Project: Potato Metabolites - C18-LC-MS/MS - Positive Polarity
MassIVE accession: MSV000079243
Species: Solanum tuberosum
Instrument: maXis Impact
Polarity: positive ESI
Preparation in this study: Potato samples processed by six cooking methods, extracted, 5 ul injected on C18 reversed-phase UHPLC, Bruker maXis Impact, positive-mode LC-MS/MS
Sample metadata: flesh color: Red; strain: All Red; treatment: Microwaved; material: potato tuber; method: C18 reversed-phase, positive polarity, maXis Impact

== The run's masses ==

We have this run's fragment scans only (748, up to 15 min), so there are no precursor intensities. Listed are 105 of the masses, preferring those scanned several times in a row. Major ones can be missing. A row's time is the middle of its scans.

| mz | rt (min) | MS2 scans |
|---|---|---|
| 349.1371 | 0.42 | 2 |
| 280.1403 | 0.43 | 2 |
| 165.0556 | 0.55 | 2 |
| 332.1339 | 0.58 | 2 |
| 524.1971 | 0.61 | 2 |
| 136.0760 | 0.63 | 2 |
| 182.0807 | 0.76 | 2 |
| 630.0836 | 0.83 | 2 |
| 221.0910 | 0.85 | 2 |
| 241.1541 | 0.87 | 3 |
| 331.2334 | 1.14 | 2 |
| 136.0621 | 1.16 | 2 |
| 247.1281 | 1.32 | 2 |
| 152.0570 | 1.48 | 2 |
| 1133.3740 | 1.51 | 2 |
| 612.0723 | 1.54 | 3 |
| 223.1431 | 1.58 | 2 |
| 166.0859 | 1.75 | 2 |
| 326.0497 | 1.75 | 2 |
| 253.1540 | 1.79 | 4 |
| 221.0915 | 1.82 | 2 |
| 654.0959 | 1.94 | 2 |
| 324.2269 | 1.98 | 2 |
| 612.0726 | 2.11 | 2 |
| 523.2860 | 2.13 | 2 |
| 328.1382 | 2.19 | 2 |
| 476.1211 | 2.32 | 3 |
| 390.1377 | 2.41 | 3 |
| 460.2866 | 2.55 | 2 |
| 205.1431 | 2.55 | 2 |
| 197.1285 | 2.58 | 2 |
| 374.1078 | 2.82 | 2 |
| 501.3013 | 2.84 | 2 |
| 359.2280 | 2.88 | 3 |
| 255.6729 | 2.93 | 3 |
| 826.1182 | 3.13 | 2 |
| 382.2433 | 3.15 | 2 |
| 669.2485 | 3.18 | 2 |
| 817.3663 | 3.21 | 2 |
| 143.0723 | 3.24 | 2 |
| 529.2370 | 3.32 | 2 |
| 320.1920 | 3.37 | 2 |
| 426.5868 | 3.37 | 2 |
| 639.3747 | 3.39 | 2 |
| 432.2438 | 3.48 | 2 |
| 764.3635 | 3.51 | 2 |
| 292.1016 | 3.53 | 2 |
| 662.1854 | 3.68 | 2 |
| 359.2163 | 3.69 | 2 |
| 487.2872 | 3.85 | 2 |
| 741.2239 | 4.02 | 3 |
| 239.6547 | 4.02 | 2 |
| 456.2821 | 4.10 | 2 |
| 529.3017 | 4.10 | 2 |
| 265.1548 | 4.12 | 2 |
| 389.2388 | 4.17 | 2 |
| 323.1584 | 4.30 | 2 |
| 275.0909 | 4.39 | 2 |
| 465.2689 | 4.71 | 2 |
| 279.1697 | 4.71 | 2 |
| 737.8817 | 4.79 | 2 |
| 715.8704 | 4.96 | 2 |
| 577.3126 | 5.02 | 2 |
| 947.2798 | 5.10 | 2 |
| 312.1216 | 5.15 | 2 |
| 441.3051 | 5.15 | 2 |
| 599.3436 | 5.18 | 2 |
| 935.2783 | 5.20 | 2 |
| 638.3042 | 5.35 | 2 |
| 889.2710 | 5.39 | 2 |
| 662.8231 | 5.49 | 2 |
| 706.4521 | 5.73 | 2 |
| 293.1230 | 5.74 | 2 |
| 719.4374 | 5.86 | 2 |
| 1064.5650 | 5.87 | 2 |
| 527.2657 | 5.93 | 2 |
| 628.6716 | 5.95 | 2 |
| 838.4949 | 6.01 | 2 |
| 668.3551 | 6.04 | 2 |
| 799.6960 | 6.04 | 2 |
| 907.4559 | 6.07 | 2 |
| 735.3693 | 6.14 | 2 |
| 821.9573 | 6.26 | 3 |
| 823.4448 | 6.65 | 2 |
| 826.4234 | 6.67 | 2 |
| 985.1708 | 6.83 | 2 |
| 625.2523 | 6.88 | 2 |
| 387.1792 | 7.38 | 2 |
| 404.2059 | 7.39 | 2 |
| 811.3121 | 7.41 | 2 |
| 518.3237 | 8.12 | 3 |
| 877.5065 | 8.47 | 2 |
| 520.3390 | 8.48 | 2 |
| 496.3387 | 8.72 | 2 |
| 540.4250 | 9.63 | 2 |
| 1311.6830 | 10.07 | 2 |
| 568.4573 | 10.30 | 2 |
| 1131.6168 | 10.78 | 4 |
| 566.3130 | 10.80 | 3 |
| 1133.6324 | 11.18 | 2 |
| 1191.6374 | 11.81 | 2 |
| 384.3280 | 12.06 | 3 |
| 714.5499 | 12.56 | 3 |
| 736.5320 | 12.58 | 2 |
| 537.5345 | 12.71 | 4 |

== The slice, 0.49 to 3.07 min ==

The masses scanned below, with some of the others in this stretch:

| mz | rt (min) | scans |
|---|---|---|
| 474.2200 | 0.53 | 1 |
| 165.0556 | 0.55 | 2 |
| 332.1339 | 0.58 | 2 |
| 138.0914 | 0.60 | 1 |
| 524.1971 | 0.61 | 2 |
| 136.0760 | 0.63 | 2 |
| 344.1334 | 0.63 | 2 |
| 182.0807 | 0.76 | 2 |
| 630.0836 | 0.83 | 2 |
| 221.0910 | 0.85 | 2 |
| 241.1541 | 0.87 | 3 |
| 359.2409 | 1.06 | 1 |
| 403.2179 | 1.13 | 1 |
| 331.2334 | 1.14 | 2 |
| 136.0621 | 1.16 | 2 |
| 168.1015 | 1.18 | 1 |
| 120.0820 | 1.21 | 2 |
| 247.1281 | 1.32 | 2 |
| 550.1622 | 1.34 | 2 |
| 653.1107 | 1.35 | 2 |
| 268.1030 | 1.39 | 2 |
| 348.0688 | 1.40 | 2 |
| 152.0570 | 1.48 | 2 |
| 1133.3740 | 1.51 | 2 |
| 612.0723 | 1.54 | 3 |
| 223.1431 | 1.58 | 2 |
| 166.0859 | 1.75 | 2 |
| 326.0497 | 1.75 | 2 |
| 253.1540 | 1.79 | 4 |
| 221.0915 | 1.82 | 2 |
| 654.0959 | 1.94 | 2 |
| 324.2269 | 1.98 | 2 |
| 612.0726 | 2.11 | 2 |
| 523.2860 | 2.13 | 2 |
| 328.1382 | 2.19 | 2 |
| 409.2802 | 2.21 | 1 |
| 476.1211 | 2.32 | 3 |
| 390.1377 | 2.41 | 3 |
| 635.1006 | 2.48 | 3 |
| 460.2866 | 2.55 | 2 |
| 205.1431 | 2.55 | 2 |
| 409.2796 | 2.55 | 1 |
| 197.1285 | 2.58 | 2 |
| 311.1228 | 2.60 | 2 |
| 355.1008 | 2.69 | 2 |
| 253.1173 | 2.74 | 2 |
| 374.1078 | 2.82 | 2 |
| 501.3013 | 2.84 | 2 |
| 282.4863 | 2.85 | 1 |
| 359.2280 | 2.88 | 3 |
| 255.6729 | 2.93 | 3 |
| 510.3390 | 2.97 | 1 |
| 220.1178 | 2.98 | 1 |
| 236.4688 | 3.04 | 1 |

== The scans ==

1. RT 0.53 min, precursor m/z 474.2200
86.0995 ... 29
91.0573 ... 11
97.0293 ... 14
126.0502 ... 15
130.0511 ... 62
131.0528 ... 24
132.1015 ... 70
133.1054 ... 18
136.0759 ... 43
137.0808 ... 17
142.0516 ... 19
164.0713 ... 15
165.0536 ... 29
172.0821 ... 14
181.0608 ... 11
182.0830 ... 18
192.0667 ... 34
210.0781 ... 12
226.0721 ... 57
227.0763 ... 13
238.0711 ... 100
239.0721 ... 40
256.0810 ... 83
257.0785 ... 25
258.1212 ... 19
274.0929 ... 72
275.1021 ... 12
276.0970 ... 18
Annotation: By mass alone: 97.0293 C5H5O2+.

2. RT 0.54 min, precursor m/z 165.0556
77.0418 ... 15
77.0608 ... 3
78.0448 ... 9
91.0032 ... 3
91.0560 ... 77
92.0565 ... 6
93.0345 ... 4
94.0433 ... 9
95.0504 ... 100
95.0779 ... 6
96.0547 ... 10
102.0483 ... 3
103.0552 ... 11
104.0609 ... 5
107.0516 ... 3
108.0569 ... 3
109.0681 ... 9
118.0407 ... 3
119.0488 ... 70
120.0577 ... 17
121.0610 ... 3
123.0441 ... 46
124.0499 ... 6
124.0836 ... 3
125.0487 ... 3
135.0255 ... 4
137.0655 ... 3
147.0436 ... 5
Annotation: Ion formula C9H9O3+; adduct and structure open.
Peaks:
  93.0345: C6H5O+
  95.0504: C6H7O+
  103.0552: C8H7+
  119.0488: C8H7O+
  120.0577: C8H8O+•
  123.0441: C7H7O2+
  147.0436: C9H7O2+

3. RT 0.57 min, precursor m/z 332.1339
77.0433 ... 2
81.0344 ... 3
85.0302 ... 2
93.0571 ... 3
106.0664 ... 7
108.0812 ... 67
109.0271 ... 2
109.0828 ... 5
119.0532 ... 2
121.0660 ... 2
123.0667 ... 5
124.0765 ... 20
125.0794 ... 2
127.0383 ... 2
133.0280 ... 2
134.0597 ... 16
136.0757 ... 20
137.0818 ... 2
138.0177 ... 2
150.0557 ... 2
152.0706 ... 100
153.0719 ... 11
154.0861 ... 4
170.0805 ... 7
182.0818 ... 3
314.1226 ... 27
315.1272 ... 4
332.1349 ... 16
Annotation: Ion formula C14H22NO8+; adduct and structure open.
Peaks:
  108.0812: C7H10N+
  124.0765: C7H10NO+
  134.0597: C8H8NO+
  136.0757: C8H10NO+
  152.0706: C8H10NO2+
  154.0861: C8H12NO2+
  170.0805: C8H12NO3+
  314.1226: C14H20NO7+
  332.1349: C14H22NO8+ (precursor)

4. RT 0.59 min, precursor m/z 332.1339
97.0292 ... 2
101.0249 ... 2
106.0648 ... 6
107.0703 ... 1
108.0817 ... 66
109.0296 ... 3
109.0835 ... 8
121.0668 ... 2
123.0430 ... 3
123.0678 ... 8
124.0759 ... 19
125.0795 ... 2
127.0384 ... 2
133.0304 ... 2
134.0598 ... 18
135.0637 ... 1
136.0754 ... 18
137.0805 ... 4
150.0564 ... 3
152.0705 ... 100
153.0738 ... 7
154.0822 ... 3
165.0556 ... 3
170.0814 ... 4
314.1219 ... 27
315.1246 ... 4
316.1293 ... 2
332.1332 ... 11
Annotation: Ion formula C14H22NO8+; adduct and structure open.
Peaks:
  106.0648: C7H8N+
  108.0817: C7H10N+
  124.0759: C7H10NO+
  134.0598: C8H8NO+
  136.0754: C8H10NO+
  152.0705: C8H10NO2+
  170.0814: C8H12NO3+
  314.1219: C14H20NO7+
  332.1332: C14H22NO8+ (precursor)

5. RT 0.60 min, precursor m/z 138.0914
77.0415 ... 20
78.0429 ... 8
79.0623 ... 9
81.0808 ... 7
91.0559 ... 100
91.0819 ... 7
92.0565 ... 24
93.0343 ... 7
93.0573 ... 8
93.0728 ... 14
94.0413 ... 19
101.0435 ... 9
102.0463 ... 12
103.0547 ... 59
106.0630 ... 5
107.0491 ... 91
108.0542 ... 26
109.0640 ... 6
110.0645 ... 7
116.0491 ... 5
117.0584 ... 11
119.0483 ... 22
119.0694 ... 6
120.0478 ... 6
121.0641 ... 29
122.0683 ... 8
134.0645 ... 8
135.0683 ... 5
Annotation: Ion formula C8H12NO+; adduct and structure open. This scan alone may not settle the call.

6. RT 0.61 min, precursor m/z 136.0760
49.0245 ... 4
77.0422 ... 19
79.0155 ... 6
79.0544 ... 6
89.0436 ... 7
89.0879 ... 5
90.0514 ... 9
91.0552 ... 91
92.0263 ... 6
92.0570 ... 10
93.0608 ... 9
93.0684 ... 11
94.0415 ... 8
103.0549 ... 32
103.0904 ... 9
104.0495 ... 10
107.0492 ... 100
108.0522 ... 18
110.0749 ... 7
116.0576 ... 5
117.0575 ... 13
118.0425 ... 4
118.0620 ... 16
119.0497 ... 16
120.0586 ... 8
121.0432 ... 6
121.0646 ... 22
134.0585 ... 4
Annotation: Ion formula C8H10NO+; adduct and structure open.
Peaks:
  79.0544: C6H7+
  91.0552: C7H7+
  104.0495: C7H6N+
  107.0492: C7H7O+
  117.0575: C8H7N+•
  119.0497: C8H7O+

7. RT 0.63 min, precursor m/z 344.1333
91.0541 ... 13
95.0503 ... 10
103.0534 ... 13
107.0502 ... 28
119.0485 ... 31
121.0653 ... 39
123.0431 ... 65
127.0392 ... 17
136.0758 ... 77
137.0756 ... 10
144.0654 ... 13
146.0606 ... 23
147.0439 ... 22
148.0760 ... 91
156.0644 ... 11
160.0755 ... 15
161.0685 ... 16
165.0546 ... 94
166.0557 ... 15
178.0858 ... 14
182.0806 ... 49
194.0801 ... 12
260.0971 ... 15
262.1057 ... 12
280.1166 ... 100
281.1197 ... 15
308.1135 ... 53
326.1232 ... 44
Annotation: Ion formula C15H22NO8+; adduct and structure open.
Peaks:
  91.0541: C7H7+
  95.0503: C6H7O+
  103.0534: C8H7+
  107.0502: C7H7O+
  119.0485: C8H7O+
  121.0653: C8H9O+
  123.0431: C7H7O2+
  127.0392: C6H7O3+
  136.0758: C8H10NO+
  144.0654: C6H10NO3+
  146.0606: C9H8NO+
  147.0439: C9H7O2+
  148.0760: C9H10NO+
  160.0755: C10H10NO+
  165.0546: C9H9O3+
  178.0858: C10H12NO2+
  182.0806: C9H12NO3+
  194.0801: C10H12NO3+
  280.1166: C14H18NO5+
  308.1135: C15H18NO6+
  326.1232: C15H20NO7+

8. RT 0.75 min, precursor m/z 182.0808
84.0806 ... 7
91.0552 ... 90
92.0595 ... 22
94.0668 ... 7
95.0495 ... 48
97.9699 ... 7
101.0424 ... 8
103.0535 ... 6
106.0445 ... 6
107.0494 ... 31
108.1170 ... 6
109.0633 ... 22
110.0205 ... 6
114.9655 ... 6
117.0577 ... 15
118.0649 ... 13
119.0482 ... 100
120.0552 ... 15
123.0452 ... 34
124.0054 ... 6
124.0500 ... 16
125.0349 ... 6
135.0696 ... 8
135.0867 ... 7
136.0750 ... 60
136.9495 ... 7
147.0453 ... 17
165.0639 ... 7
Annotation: C9H11NO3, [M+H]+: Tyrosine or an isomer (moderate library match). NC(Cc1ccc(O)cc1)C(=O)O.
Peaks:
  91.0552: C7H7+
  95.0495: C6H7O+
  107.0494: C7H7O+
  117.0577: C8H7N+•
  119.0482: C8H7O+
  123.0452: C7H7O2+
  136.0750: C8H10NO+
  147.0453: C9H7O2+

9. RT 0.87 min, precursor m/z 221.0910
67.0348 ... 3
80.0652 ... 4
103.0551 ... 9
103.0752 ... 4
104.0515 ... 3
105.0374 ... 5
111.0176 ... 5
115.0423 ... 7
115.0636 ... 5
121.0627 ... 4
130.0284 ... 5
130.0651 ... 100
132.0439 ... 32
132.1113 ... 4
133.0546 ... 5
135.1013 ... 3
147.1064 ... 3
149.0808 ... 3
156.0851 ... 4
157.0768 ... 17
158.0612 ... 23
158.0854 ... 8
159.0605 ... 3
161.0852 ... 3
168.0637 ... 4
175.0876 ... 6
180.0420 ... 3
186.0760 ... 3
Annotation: Ion formula probably C11H13N2O3+.
Peaks:
  103.0551: C8H7+
  130.0651: C9H8N+
  132.0439: C8H6NO+
  157.0768: C10H9N2+
  158.0612: C10H8NO+
  175.0876: C10H11N2O+

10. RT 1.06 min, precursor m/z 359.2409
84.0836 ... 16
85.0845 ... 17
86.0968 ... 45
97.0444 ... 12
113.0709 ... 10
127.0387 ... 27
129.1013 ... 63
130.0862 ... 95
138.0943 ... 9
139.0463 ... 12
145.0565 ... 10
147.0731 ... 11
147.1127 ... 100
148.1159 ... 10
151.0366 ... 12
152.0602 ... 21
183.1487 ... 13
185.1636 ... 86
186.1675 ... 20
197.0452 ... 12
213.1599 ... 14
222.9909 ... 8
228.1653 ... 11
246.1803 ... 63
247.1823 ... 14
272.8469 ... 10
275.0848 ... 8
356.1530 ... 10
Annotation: By mass alone: 147.1127 C6H15N2O2+, 113.0709 C5H9N2O+, 86.0968 C5H12N+. Possible markers: 86.0968 (leucine or isoleucine immonium).

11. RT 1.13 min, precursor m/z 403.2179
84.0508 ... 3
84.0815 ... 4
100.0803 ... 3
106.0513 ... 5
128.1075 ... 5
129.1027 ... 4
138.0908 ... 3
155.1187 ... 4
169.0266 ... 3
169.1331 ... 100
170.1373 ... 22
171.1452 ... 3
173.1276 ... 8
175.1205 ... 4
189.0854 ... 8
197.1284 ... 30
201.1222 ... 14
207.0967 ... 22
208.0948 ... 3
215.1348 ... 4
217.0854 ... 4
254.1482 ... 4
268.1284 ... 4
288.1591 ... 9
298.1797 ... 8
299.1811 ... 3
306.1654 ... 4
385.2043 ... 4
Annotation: Ion C17H31N4O7+, likely [M+H]+ of C17H30N4O7; structure open.
Possible structures for C17H30N4O7 [M+H]+ (probability):
  CC(C)C(NC(=O)C1CCCN1)C(=O)NC(C(=O)NC(CO)C(=O)O)C(C)O (in silico), p=19%
  not listed, p=81%
Peaks:
  128.1075: C7H14NO+
  169.1331: C9H17N2O+
  173.1276: C8H17N2O2+
  197.1284: C10H17N2O2+
  201.1222: C9H17N2O3+
  207.0967: C7H15N2O5+
  306.1654: C12H24N3O6+

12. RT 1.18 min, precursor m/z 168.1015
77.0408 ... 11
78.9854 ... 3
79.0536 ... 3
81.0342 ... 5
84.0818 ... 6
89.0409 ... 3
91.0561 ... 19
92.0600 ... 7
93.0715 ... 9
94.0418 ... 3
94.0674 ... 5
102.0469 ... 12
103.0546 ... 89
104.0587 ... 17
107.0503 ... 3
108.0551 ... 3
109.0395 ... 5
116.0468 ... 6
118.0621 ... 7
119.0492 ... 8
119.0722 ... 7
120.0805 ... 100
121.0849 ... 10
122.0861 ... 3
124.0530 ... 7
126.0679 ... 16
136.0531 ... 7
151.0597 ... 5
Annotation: Ion C9H14NO2+, likely [M+H]+ of C9H13NO2; structure open.
Peaks:
  81.0342: C5H5O+
  84.0818: C5H10N+
  102.0469: C8H6+•
  103.0546: C8H7+
  119.0492: C8H7O+

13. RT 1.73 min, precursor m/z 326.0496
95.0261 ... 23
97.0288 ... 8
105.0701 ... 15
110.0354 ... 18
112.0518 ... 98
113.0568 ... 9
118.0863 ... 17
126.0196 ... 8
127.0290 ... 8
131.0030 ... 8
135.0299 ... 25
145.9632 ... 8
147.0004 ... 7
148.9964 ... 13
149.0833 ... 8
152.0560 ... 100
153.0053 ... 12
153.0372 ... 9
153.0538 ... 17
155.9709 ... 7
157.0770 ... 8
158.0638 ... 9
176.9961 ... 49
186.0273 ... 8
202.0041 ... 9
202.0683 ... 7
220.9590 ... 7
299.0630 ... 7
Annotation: By mass alone: 126.0196 C5H4NO3+, 118.0863 C5H12NO2+, 105.0701 C8H9+.

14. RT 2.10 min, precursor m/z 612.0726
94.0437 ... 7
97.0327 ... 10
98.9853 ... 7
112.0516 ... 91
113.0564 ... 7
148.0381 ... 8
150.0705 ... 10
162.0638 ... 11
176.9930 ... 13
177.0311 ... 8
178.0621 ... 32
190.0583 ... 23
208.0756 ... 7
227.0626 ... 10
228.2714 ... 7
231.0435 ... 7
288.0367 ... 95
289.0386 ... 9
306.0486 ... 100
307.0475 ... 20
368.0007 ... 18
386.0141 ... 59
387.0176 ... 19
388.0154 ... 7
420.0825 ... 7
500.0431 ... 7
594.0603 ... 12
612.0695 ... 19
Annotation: Ion C18H24N5O15P2+, likely [M+H]+ of C18H23N5O15P2; structure open. Class: Pyrimidine nucleotides.
Possible structures for C18H23N5O15P2 [M+H]+ (probability):
  Nc1ccn(C2OC3COP(=O)(O)OC4C(COP(=O)(O)OC3C2O)OC(n2ccc(=O)[nH]c2=O)C4O)c(=O)n1, p=11%
  Nc1ccn(C2OC(COP(=O)(O)OC3C(CO)OC(n4ccc(=O)[nH]c4=O)C3O)C3OP(=O)(O)OC32)c(=O)n1 (in silico), p=6%
  not listed, p=83%
Peaks:
  176.9930: C3H4N3O4P+•
  177.0311: C6H10O4P+
  594.0603: C18H22N5O14P2+
  612.0695: C18H24N5O15P2+ (precursor)

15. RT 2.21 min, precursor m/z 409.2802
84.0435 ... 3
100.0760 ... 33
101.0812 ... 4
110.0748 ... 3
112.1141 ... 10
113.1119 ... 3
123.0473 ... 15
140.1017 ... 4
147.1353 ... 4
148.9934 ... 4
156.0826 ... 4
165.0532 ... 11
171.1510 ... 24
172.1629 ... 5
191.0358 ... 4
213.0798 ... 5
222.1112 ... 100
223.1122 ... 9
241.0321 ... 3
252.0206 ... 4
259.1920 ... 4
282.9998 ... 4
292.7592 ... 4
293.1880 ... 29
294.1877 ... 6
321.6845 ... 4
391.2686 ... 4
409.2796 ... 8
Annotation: Ion C21H37N4O4+, likely [M+H]+ of C21H36N4O4; structure open.
Possible structures for C21H36N4O4 [M+H]+ (probability):
  CC(=O)NCCCNCCCCNCCCNC(=O)CCc1ccc(O)c(O)c1 (in silico), p=20%
  CC(=O)NCCCNCCCCN(CCCN)C(=O)CCc1ccc(O)c(O)c1 (in silico), p=3%
  not listed, p=77%
Peaks:
  100.0760: C5H10NO+
  165.0532: C7H7N3O2+•
  293.1880: C16H25N2O3+
  409.2796: C21H37N4O4+ (precursor)

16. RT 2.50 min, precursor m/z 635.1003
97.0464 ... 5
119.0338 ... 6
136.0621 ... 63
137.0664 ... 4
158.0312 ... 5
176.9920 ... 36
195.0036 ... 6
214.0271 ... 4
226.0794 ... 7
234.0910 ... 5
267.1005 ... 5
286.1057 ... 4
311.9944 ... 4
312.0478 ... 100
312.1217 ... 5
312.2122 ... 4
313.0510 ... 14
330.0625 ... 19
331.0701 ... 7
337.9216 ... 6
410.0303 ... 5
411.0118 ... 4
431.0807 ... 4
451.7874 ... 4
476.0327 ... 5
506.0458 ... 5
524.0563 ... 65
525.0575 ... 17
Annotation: Ion formula probably C19H25N8O13P2+.
Peaks:
  119.0338: C4H7O4+
  136.0621: C5H6N5+

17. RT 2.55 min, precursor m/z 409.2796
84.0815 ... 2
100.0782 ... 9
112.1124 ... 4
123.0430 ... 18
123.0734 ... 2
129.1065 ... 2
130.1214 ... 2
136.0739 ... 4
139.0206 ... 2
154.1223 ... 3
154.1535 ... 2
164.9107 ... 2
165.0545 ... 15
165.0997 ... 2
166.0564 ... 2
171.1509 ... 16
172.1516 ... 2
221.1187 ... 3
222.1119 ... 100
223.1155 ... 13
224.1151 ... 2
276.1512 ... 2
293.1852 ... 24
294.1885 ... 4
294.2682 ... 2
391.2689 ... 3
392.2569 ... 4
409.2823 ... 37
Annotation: Ion C21H37N4O4+, likely [M+H]+ of C21H36N4O4; structure open.
Possible structures for C21H36N4O4 [M+H]+ (probability):
  CC(=O)NCCCNCCCCNCCCNC(=O)CCc1ccc(O)c(O)c1 (in silico), p=20%
  CC(=O)NCCCNCCCCN(CCCN)C(=O)CCc1ccc(O)c(O)c1 (in silico), p=3%
  not listed, p=77%
Peaks:
  123.0430: C5H5N3O+•
  165.0545: C9H9O3+
  222.1119: C12H16NO3+
  293.1852: C16H25N2O3+
  409.2823: C21H37N4O4+ (precursor)

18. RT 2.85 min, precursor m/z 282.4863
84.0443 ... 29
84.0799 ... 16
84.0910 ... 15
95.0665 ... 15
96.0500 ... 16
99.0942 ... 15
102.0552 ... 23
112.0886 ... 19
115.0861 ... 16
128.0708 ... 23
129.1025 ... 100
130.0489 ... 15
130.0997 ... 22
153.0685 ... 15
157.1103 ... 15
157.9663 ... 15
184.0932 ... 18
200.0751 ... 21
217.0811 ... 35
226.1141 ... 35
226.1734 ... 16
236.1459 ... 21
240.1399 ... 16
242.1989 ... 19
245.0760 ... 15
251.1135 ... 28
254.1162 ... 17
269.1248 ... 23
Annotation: No annotation.

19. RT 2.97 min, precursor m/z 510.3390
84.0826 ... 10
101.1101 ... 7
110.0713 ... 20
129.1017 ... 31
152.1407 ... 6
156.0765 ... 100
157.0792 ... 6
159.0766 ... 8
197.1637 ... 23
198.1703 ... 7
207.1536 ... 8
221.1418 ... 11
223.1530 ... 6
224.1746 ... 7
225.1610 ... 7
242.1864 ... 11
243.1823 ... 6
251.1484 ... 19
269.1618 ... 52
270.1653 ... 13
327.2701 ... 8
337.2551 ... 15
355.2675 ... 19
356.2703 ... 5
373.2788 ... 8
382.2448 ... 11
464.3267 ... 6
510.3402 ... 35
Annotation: Ion C24H44N7O5+, likely [M+H]+ of C24H43N7O5; structure open.
Peaks:
  110.0713: C5H8N3+
  156.0765: C6H10N3O2+
  159.0766: C6H11N2O3+
  198.1703: C9H20N5+
  221.1418: C13H19NO2+•
  225.1610: C12H21N2O2+
  242.1864: C12H24N3O2+
  243.1823: C11H23N4O2+
  269.1618: C12H21N4O3+
  337.2551: C13H33N6O4+
  355.2675: C13H35N6O5+
  382.2448: C18H32N5O4+
  510.3402: C24H44N7O5+ (precursor)

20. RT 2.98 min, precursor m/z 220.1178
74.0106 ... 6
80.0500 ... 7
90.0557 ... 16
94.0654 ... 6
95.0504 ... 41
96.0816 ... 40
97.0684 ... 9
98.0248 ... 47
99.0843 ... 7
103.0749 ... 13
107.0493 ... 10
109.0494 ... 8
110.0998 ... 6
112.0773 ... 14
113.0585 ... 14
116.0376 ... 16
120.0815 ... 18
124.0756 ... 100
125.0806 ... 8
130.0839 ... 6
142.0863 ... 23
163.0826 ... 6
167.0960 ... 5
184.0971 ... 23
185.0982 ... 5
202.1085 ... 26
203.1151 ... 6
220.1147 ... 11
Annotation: Ion formula C9H18NO5+; adduct and structure open.
Peaks:
  80.0500: C5H6N+
  90.0557: C3H8NO2+
  94.0654: C6H8N+
  95.0504: C6H7O+
  96.0816: C6H10N+
  98.0248: C4H4NO2+
  103.0749: C5H11O2+
  107.0493: C7H7O+
  109.0494: C3H9O4+
  124.0756: C7H10NO+
  142.0863: C7H12NO2+
  184.0971: C9H14NO3+
  202.1085: C9H16NO4+

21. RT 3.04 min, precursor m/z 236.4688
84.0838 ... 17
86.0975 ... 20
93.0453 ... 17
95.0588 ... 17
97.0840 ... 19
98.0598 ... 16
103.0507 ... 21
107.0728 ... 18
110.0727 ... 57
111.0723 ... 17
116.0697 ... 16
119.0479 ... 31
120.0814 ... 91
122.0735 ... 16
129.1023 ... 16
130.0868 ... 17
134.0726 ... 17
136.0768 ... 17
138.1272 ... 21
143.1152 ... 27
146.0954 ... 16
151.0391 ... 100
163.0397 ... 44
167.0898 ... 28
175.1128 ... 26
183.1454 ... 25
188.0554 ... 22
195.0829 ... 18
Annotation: Not annotated.

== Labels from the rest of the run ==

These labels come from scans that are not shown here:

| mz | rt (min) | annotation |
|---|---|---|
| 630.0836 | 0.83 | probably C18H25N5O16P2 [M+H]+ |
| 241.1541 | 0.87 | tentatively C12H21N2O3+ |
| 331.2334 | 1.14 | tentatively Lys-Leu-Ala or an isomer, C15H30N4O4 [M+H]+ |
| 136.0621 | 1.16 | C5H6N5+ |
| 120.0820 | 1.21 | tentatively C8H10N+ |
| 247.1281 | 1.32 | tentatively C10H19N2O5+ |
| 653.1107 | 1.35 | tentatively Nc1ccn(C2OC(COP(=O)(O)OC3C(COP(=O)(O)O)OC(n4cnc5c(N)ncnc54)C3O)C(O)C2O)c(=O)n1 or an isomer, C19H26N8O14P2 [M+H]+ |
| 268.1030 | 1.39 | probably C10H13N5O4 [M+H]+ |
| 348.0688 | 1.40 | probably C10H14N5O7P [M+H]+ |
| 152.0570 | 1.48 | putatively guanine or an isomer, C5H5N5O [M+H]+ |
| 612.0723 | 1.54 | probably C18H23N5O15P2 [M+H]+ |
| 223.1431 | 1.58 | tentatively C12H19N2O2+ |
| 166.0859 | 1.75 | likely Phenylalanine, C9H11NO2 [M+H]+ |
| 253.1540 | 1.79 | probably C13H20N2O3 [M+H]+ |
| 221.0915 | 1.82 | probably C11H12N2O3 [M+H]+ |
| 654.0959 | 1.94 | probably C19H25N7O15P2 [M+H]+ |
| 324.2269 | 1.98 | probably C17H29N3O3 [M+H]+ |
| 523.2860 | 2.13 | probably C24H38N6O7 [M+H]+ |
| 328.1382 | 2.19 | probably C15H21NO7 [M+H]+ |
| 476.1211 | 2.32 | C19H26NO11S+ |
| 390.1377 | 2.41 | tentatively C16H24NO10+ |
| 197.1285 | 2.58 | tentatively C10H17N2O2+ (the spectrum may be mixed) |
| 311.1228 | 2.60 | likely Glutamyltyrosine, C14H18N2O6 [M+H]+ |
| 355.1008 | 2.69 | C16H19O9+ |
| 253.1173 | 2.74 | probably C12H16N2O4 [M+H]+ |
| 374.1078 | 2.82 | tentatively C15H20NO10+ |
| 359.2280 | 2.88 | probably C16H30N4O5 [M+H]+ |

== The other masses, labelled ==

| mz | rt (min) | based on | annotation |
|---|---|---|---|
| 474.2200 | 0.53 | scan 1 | not assigned |
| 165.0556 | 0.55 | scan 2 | C9H9O3+ |
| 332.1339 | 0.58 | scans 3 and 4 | C14H22NO8+ |
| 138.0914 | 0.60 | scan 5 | probably C8H12NO+ |
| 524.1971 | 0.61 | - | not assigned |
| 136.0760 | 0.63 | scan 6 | C8H10NO+ |
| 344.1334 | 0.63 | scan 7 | C15H22NO8+ |
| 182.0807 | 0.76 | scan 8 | tentatively Tyrosine or an isomer, C9H11NO3 [M+H]+ |
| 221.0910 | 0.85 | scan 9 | tentatively C11H13N2O3+ |
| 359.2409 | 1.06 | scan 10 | not assigned |
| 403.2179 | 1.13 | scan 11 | probably C17H30N4O7 [M+H]+ |
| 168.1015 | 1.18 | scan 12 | probably C9H13NO2 [M+H]+ |
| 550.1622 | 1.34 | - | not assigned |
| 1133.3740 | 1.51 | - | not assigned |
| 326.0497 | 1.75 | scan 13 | not assigned |
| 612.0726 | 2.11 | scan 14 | probably C18H23N5O15P2 [M+H]+ |
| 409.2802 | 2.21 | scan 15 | probably C21H36N4O4 [M+H]+ |
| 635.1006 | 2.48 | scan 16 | tentatively C19H25N8O13P2+ |
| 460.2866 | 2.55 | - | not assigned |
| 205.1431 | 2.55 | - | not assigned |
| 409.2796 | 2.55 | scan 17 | probably C21H36N4O4 [M+H]+ |
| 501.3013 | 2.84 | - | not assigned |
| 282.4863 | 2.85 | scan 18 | not assigned |
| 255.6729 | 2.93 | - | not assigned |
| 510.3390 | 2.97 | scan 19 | probably C24H43N7O5 [M+H]+ |
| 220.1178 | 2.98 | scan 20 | C9H18NO5+ |
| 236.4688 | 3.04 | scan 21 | not assigned |